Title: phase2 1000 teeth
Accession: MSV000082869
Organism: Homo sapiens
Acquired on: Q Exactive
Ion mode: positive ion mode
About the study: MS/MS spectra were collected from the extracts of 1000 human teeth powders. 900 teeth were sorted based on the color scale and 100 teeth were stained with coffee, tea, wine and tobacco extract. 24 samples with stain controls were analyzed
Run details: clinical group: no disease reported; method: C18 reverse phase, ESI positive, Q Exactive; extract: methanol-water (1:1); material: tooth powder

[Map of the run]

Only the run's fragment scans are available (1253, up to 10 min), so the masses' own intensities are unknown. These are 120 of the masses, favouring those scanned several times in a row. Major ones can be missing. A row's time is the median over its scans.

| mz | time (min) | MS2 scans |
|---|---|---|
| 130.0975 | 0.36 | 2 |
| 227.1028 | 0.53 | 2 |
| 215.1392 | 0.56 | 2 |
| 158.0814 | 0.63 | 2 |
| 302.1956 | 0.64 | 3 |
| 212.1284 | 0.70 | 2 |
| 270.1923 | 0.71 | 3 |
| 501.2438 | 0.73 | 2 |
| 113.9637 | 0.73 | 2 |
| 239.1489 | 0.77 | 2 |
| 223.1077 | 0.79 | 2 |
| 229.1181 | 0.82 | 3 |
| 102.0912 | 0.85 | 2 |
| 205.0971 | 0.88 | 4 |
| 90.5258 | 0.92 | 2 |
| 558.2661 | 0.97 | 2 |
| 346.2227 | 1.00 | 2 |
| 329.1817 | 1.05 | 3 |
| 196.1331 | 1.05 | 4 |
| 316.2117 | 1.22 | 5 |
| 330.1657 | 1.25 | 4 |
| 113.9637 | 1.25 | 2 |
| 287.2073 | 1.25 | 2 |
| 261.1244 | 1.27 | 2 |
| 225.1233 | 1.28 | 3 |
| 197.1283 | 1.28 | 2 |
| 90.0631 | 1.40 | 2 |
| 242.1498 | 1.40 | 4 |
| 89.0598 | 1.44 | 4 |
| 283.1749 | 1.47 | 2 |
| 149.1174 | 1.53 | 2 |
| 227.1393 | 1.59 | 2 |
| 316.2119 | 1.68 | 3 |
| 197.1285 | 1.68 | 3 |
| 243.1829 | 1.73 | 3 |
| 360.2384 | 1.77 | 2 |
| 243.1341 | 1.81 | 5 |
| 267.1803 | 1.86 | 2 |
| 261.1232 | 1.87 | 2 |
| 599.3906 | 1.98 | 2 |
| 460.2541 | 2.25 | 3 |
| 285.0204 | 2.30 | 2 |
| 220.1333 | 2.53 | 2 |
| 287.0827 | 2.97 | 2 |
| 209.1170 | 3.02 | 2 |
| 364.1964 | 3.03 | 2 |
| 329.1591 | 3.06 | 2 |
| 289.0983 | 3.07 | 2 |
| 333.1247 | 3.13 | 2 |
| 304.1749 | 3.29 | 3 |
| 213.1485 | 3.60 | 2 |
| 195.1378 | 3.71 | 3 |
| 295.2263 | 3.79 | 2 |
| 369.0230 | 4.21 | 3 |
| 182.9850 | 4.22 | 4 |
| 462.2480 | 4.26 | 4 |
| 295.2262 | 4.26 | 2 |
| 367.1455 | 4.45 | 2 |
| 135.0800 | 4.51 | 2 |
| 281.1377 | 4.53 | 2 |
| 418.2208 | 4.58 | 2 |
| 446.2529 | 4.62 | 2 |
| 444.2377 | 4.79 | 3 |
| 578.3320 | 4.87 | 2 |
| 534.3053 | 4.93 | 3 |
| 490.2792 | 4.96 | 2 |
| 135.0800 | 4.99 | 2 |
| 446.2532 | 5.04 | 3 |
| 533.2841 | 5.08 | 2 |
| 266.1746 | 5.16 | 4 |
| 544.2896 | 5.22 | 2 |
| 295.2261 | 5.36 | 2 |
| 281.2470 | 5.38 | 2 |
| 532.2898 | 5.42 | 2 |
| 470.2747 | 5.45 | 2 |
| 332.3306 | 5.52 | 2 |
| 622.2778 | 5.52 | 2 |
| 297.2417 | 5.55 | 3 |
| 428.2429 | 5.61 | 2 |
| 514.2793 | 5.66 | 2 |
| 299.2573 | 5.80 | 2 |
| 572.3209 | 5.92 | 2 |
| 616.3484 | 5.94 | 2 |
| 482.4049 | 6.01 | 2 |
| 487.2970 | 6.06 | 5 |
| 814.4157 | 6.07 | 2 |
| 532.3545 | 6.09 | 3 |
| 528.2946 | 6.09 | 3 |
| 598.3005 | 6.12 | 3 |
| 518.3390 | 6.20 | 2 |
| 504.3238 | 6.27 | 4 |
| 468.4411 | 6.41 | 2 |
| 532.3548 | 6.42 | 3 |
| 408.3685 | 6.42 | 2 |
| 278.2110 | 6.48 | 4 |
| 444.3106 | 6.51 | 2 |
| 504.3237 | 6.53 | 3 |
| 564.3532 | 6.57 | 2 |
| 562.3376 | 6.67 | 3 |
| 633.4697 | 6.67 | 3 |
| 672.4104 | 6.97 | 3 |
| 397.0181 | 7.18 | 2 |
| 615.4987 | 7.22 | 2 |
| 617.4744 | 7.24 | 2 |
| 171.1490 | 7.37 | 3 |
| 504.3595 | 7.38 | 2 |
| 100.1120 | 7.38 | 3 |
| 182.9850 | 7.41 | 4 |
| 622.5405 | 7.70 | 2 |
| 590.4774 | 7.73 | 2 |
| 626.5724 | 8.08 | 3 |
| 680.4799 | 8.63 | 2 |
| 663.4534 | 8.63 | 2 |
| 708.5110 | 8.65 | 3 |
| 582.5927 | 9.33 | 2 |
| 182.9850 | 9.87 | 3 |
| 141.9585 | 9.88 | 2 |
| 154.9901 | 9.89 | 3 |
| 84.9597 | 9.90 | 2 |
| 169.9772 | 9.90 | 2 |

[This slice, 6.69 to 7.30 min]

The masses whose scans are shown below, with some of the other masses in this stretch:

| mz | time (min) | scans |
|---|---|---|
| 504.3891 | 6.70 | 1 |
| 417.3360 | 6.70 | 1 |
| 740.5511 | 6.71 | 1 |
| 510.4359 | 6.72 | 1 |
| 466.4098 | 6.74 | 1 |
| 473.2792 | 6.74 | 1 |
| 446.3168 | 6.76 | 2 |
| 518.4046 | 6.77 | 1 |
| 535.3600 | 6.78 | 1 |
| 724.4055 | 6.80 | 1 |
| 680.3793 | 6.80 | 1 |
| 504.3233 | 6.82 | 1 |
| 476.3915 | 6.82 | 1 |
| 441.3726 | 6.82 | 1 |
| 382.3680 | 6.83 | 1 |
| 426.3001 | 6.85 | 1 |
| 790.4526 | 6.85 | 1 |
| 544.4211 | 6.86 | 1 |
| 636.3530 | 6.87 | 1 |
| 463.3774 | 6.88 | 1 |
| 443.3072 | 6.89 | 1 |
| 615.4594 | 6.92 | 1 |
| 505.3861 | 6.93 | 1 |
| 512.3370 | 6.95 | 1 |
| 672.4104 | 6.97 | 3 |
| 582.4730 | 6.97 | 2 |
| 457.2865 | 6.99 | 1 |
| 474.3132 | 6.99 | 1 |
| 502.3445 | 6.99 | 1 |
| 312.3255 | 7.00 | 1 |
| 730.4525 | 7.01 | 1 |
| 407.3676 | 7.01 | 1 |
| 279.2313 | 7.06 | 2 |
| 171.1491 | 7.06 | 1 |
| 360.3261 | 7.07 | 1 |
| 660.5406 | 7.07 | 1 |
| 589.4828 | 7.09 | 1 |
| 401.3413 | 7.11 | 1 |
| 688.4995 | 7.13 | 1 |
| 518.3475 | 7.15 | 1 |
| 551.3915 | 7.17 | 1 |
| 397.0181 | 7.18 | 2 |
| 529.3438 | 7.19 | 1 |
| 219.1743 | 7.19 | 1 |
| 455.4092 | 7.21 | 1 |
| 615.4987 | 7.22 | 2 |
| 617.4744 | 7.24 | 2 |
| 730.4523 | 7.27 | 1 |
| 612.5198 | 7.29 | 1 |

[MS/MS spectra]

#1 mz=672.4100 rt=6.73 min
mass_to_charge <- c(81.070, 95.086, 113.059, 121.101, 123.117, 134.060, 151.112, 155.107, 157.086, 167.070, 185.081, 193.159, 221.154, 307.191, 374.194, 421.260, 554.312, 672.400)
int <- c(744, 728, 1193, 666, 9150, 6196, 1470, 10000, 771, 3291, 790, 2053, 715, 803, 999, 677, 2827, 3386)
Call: Candidate ion formulas, none certain: C38H58NO9+, score 0.61. If C38H58NO9+: fragment formulas: 554.312 C32H44NO7+, 421.260 C24H37O6+, 307.191 C18H27O4+, 221.154 C14H21O2+, 193.159 C13H21O+, 185.081 C9H13O4+, 167.070 C9H11O3+, 157.086 C8H13O3+, 155.107 C9H15O2+, 151.112 C10H15O+, 134.060 C8H8NO+, 123.117 C9H15+, 121.101 C9H13+, 113.059 C6H9O2+, 95.086 C7H11+, 81.070 C6H9+. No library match.

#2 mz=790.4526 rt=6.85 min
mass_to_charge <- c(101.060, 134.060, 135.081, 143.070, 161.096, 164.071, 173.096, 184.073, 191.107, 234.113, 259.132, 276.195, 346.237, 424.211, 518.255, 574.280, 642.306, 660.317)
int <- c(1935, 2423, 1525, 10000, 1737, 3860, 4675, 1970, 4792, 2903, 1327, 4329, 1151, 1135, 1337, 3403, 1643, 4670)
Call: Fragments with one fitting formula: 143.070 C7H11O3+, 135.081 C9H11O+, 101.060 C5H9O2+. Formula: undetermined. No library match.

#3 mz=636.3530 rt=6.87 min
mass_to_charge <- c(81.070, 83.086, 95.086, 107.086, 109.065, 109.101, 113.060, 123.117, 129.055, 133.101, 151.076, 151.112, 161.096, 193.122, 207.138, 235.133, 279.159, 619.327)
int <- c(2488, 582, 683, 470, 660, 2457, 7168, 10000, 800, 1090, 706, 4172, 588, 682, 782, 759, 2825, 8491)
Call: Precursor loses NH3 to 619.327. Candidate ion formulas, none certain: C37H50NO8+, score 0.83. If right, neutral C37H46O8, [M+NH4]+. If C37H50NO8+: fragment formulas: 619.327 C37H47O8+, 279.159 C16H23O4+, 235.133 C14H19O3+, 207.138 C13H19O2+, 193.122 C12H17O2+, 161.096 C11H13O+, 151.112 C10H15O+, 151.076 C9H11O2+, 133.101 C10H13+, 129.055 C6H9O3+, 123.117 C9H15+, 113.060 C6H9O2+, 109.101 C8H13+, 109.065 C7H9O+, 107.086 C8H11+, 95.086 C7H11+, 83.086 C6H11+, 81.070 C6H9+. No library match.

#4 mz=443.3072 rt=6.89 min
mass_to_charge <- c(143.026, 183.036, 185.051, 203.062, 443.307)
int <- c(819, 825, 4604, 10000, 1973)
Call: Candidate ion formulas, none certain: C28H44O2P+, score 0.87. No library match.

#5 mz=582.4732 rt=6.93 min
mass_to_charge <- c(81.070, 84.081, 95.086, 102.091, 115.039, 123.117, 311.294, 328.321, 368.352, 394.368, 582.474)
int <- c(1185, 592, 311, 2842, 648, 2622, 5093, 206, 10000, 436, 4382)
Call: Ion formula C34H64NO6+; adduct and structure open.
Annotated peaks: m/z 81.070 C6H9+ | m/z 84.081 C5H10N+ | m/z 102.091 C5H12NO+ | m/z 115.039 C5H7O3+ | m/z 123.117 C9H15+ | m/z 311.294 C20H39O2+ | m/z 368.352 C23H46NO2+ | m/z 394.368 C25H48NO2+ | m/z 582.474 precursor

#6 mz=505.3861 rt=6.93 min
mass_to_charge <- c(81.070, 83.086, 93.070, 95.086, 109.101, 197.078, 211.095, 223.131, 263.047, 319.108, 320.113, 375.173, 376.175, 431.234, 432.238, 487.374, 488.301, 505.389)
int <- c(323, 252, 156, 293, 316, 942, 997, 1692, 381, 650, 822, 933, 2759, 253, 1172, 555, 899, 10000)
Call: Fragments with one fitting formula: 109.101 C8H13+, 95.086 C7H11+, 93.070 C7H9+, 83.086 C6H11+, 81.070 C6H9+. Formula: undetermined. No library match.

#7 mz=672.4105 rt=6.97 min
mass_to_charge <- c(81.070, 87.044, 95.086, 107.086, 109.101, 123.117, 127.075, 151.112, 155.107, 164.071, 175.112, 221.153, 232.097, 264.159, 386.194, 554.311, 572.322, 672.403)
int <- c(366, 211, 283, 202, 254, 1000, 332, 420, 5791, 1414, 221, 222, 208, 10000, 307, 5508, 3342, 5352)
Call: Candidate ion formulas, none certain: C38H58NO9+, score 0.57. If C38H58NO9+: fragment formulas: 572.322 C32H46NO8+, 554.311 C32H44NO7+, 264.159 C15H22NO3+, 164.071 C9H10NO2+, 155.107 C9H15O2+, 151.112 C10H15O+, 123.117 C9H15+. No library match.

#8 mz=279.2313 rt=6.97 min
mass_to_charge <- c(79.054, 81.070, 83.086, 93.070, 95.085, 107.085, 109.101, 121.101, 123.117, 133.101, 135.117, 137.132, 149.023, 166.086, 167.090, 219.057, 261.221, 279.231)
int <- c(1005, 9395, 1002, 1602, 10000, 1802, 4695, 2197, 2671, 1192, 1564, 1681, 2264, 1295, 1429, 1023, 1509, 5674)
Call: Probably FA 18:3, C18H30O2, as [M+H]+.
Annotated peaks: m/z 79.054 C6H7+ | m/z 81.070 C6H9+ | m/z 83.086 C6H11+ | m/z 93.070 C7H9+ | m/z 95.085 C7H11+ | m/z 107.085 C8H11+ | m/z 109.101 C8H13+ | m/z 121.101 C9H13+ | m/z 123.117 C9H15+ | m/z 133.101 C10H13+ | m/z 135.117 C10H15+ | m/z 137.132 C10H17+ | m/z 261.221 C18H29O+ (loss of H2O) | m/z 279.231 precursor

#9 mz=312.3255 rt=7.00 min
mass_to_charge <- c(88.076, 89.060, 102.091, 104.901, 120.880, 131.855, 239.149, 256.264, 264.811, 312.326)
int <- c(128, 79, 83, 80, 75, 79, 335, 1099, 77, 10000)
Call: C20H42NO+; most likely C20H41NO as [M+H]+. No structure assigned.
Annotated peaks: m/z 88.076 C4H10NO+ | m/z 102.091 C5H12NO+ | m/z 256.264 C16H34NO+ (loss of C4H8) | m/z 312.326 precursor
Ranked candidates for C20H41NO [M+H]+: Palmitamide, N-isobutyl-, CCCCCCCCCCCCCCCC(=O)NCC(C)C (0.10) | N-butylhexadecanamide, CCCCCCCCCCCCCCCC(=O)NCCCC (0.05) | not listed (0.85)

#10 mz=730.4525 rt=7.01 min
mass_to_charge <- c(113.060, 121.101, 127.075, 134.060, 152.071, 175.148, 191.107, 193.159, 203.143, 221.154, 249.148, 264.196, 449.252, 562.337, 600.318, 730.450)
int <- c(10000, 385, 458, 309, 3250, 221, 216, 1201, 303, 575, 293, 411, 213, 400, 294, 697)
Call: Tentative composition C41H64NO10+.
Annotated peaks: m/z 113.060 C6H9O2+ | m/z 127.075 C7H11O2+ | m/z 152.071 C8H10NO2+ | m/z 193.159 C13H21O+ | m/z 221.154 C14H21O2+ | m/z 264.196 C16H26NO2+ | m/z 562.337 C31H48NO8+ | m/z 730.450 precursor

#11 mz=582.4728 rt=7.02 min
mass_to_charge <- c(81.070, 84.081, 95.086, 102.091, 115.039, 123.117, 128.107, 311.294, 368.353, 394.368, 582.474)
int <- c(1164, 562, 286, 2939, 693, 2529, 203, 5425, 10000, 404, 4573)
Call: Ion formula C34H64NO6+; adduct and structure open.
Annotated peaks: m/z 81.070 C6H9+ | m/z 84.081 C5H10N+ | m/z 102.091 C5H12NO+ | m/z 115.039 C5H7O3+ | m/z 123.117 C9H15+ | m/z 311.294 C20H39O2+ | m/z 368.353 C23H46NO2+ | m/z 394.368 C25H48NO2+ | m/z 582.474 precursor

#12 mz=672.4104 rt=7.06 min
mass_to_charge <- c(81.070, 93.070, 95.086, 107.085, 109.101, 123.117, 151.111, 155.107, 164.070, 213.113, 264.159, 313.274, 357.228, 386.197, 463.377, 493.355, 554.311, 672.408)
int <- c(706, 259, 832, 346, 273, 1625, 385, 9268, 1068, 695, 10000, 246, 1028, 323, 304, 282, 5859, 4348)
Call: Candidate ion formulas, none certain: C38H58NO9+, score 0.60. If C38H58NO9+: assigned product ions: 554.311 C32H44NO7+, 357.228 C19H33O6+, 264.159 C15H22NO3+, 213.113 C11H17O4+, 164.070 C9H10NO2+, 155.107 C9H15O2+, 123.117 C9H15+, 95.086 C7H11+, 81.070 C6H9+. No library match.

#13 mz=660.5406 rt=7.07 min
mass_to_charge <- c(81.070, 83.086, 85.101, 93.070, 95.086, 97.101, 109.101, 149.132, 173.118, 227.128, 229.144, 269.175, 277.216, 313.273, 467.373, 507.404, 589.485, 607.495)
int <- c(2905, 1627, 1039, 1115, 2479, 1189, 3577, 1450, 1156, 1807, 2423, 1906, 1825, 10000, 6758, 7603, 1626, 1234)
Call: Fragments with one fitting formula: 173.118 C9H17O3+, 149.132 C11H17+, 109.101 C8H13+, 97.101 C7H13+, 95.086 C7H11+, 93.070 C7H9+, 85.101 C6H13+, 83.086 C6H11+, 81.070 C6H9+. Formula: undetermined. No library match.

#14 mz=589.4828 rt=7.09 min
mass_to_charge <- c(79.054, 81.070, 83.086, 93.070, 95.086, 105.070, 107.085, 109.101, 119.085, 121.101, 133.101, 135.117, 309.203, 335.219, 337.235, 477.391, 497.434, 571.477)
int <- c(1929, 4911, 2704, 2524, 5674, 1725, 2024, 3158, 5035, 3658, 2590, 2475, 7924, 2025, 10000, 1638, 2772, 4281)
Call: Fragments with one fitting formula: 135.117 C10H15+, 133.101 C10H13+, 121.101 C9H13+, 119.085 C9H11+, 109.101 C8H13+, 107.085 C8H11+, 105.070 C8H9+, 95.086 C7H11+, 93.070 C7H9+, 83.086 C6H11+, 81.070 C6H9+, 79.054 C6H7+. Formula: undetermined. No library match.

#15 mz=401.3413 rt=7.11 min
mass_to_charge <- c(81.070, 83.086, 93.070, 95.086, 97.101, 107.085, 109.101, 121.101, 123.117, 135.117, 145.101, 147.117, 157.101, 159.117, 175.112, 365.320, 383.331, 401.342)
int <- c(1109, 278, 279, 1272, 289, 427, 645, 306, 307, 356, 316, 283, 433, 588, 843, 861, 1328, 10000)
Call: C27H45O2+; most likely C27H44O2 as [M+H]+. No structure assigned. Class: Steroids and steroid derivatives.
Annotated peaks: m/z 81.070 C6H9+ | m/z 83.086 C6H11+ | m/z 93.070 C7H9+ | m/z 95.086 C7H11+ | m/z 97.101 C7H13+ | m/z 107.085 C8H11+ | m/z 109.101 C8H13+ | m/z 121.101 C9H13+ | m/z 123.117 C9H15+ | m/z 135.117 C10H15+ | m/z 145.101 C11H13+ | m/z 147.117 C11H15+ | m/z 157.101 C12H13+ | m/z 159.117 C12H15+ | m/z 175.112 C12H15O+ | m/z 365.320 C27H41+ (loss of 2 H2O) | m/z 383.331 C27H43O+ (loss of H2O) | m/z 401.342 precursor

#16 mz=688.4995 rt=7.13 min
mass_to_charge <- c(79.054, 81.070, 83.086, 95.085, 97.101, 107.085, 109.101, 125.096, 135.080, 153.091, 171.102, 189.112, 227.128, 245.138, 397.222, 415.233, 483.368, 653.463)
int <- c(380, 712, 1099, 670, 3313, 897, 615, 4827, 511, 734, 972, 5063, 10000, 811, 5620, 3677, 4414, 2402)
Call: Tentative composition C37H70NO10+.
Annotated peaks: m/z 81.070 C6H9+ | m/z 83.086 C6H11+ | m/z 95.085 C7H11+ | m/z 97.101 C7H13+ | m/z 107.085 C8H11+ | m/z 109.101 C8H13+ | m/z 125.096 C8H13O+ | m/z 135.080 C9H11O+ | m/z 153.091 C9H13O2+ | m/z 171.102 C9H15O3+ | m/z 189.112 C9H17O4+ | m/z 227.128 C12H19O4+ | m/z 245.138 C12H21O5+ | m/z 415.233 C21H35O8+ | m/z 483.368 C28H51O6+ | m/z 653.463 C37H65O9+ (loss of H2O + NH3)

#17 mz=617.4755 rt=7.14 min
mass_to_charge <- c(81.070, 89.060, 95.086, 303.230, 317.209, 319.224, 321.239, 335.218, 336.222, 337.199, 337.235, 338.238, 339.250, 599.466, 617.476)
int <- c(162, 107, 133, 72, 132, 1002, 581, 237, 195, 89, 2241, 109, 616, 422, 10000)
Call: C36H66NaO6+; most likely C36H66O6 as [M+Na]+. No structure assigned. This scan alone may not settle the call.
Annotated peaks: m/z 81.070 C6H9+ | m/z 95.086 C7H11+ | m/z 317.209 C18H30NaO3+ | m/z 319.224 C18H32NaO3+ | m/z 321.239 C18H34NaO3+ | m/z 335.218 C18H32NaO4+ | m/z 337.235 C18H34NaO4+ | m/z 339.250 C18H36NaO4+ | m/z 599.466 C36H64NaO5+ (loss of H2O) | m/z 617.476 precursor

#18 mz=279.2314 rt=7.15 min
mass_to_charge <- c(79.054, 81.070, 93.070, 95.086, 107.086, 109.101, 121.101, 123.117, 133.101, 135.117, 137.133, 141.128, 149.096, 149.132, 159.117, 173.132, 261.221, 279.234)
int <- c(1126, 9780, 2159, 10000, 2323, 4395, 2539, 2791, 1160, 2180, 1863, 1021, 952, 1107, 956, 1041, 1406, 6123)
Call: [M+H]+ of FA 18:3, C18H30O2; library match, given at the level the spectrum supports. The chain is known only by its carbons and double bonds. Compound class: fatty acid.
Annotated peaks: m/z 79.054 C6H7+ | m/z 81.070 C6H9+ | m/z 93.070 C7H9+ | m/z 95.086 C7H11+ | m/z 107.086 C8H11+ | m/z 109.101 C8H13+ | m/z 121.101 C9H13+ | m/z 123.117 C9H15+ | m/z 133.101 C10H13+ | m/z 135.117 C10H15+ | m/z 137.133 C10H17+ | m/z 149.096 C10H13O+ | m/z 149.132 C11H17+ | m/z 261.221 C18H29O+ (loss of H2O) | m/z 279.234 precursor

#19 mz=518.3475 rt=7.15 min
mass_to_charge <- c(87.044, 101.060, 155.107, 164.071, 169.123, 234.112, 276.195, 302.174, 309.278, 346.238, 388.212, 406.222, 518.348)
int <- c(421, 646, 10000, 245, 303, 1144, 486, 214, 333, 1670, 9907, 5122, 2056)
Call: Tentative composition C30H48NO6+.
Annotated peaks: m/z 87.044 C4H7O2+ | m/z 101.060 C5H9O2+ | m/z 155.107 C9H15O2+ | m/z 234.112 C13H16NO3+ | m/z 276.195 C17H26NO2+ | m/z 346.238 C21H32NO3+ | m/z 388.212 C22H30NO5+ | m/z 406.222 C22H32NO6+ | m/z 518.348 precursor

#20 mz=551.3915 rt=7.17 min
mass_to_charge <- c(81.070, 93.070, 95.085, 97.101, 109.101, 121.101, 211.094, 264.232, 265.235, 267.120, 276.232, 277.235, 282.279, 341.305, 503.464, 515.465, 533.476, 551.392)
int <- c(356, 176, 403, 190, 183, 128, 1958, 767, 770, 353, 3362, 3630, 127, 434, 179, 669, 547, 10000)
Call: Tentative composition C30H56NaO7+. Another ion of the same compound would help confirm this.

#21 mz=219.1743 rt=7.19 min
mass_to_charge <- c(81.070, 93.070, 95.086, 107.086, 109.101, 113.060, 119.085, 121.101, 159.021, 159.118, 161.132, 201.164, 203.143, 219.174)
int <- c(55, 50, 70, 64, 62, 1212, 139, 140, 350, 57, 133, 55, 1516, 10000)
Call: Ion formula C15H23O+; adduct and structure open.

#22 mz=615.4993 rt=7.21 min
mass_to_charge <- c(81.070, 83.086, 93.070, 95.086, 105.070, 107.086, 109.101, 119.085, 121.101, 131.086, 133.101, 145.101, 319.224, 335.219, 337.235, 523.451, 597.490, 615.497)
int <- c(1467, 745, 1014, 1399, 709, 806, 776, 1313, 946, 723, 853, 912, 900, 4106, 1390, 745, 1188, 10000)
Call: Precursor loses H2O to 597.490. Fragments with one fitting formula: 145.101 C11H13+, 133.101 C10H13+, 131.086 C10H11+, 121.101 C9H13+, 119.085 C9H11+, 109.101 C8H13+, 107.086 C8H11+, 105.070 C8H9+, 95.086 C7H11+, 93.070 C7H9+, 83.086 C6H11+, 81.070 C6H9+. Formula: undetermined. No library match.

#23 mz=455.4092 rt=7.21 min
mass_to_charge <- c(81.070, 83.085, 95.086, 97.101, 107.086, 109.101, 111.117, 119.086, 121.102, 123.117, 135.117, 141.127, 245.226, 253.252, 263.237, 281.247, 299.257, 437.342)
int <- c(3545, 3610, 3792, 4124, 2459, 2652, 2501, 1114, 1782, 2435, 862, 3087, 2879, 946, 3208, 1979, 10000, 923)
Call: Tentative composition C28H55O4+.
Annotated peaks: m/z 81.070 C6H9+ | m/z 83.085 C6H11+ | m/z 95.086 C7H11+ | m/z 97.101 C7H13+ | m/z 107.086 C8H11+ | m/z 109.101 C8H13+ | m/z 111.117 C8H15+ | m/z 119.086 C9H11+ | m/z 121.102 C9H13+ | m/z 123.117 C9H15+ | m/z 135.117 C10H15+ | m/z 141.127 C9H17O+ | m/z 245.226 C18H29+ | m/z 253.252 C17H33O+ | m/z 281.247 C18H33O2+ | m/z 299.257 C18H35O3+

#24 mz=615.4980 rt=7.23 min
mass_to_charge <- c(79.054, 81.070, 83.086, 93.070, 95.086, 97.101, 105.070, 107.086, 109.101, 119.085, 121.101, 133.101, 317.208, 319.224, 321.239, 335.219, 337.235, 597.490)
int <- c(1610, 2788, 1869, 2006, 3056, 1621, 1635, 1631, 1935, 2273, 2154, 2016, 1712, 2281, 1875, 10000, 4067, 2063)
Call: Fragments with one fitting formula: 133.101 C10H13+, 121.101 C9H13+, 119.085 C9H11+, 109.101 C8H13+, 107.086 C8H11+, 105.070 C8H9+, 97.101 C7H13+, 95.086 C7H11+, 93.070 C7H9+, 83.086 C6H11+, 81.070 C6H9+, 79.054 C6H7+. Formula: undetermined. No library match.

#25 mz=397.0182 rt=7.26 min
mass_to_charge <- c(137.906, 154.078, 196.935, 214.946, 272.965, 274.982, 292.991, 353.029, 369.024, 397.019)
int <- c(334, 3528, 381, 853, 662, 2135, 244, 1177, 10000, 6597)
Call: Precursor loses CO to 369.024, CO2 to 353.029. Candidate ion formulas, none certain: C19H14BrN2O3+, score 0.28. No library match.

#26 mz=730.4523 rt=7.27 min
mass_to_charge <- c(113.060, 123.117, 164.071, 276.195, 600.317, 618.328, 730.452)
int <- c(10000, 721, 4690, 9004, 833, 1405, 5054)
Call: Candidate ion formulas, none certain: C41H64NO10+, score 0.73. If C41H64NO10+: fragment formulas: 618.328 C33H48NO10+, 600.317 C33H46NO9+, 276.195 C17H26NO2+, 164.071 C9H10NO2+, 123.117 C9H15+, 113.060 C6H9O2+. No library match.

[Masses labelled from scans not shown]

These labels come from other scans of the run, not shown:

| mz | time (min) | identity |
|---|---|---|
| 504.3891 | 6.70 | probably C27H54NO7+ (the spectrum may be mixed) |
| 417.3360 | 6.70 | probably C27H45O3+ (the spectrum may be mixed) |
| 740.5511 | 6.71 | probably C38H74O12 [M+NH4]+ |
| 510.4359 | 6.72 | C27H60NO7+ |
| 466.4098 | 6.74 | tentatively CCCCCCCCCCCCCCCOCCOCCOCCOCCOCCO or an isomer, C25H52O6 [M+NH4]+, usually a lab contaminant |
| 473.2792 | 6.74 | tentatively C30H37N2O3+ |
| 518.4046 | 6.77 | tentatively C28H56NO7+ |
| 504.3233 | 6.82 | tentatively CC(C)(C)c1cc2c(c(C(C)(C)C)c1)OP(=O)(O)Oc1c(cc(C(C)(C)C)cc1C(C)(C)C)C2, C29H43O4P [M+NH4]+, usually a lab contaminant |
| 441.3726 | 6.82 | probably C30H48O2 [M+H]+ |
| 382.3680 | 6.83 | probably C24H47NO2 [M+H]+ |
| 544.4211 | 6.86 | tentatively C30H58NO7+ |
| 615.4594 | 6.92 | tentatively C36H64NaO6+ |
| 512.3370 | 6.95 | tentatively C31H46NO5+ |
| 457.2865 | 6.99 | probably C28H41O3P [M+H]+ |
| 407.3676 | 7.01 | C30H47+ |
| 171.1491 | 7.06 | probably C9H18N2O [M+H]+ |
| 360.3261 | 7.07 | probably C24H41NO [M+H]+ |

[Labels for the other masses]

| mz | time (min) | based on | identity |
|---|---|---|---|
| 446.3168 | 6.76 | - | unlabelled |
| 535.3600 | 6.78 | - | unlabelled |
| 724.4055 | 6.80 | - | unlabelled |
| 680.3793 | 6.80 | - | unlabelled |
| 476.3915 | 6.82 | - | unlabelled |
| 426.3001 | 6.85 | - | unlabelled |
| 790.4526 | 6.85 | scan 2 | unlabelled |
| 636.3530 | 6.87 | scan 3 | unlabelled |
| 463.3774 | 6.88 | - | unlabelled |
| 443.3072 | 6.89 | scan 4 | unlabelled |
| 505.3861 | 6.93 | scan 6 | unlabelled |
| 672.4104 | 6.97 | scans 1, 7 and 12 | unlabelled |
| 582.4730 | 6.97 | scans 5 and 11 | C34H64NO6+ |
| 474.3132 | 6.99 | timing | probably [M+NH4]+ of the molecule that gives 457.2865 (C28H41O3P) |
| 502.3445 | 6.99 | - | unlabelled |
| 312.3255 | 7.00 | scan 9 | probably C20H41NO [M+H]+ |
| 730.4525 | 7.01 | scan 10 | tentatively C41H64NO10+ |
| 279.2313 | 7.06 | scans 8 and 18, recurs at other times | likely FA 18:3, C18H30O2 [M+H]+ (perhaps background, or a peak's tail) |
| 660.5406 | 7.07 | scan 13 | unlabelled |
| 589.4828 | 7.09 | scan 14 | unlabelled |
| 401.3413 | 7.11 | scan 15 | probably C27H44O2 [M+H]+ |
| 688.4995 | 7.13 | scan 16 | tentatively C37H70NO10+ |
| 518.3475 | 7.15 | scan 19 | tentatively C30H48NO6+ |
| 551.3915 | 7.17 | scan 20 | tentatively C30H56NaO7+ |
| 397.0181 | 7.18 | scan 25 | unlabelled |
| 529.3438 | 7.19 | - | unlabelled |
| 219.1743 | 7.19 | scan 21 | probably C15H23O+ |
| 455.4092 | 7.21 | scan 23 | tentatively C28H55O4+ |
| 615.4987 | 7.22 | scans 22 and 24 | unlabelled |
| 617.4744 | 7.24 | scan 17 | probably C36H66O6 [M+Na]+ |
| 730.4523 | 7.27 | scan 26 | unlabelled |
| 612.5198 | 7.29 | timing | probably [M+NH4]+ of the molecule that gives 617.4744 (C36H66O6) |

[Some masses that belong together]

- At 6.99 min, 2 masses probably come from one molecule, C28H41O3P: 457.2865 [M+H]+ and 474.3132 [M+NH4]+.
- At 7.24 min, 2 masses probably come from one molecule, C36H66O6: 617.4744 [M+Na]+ and 612.5198 [M+NH4]+.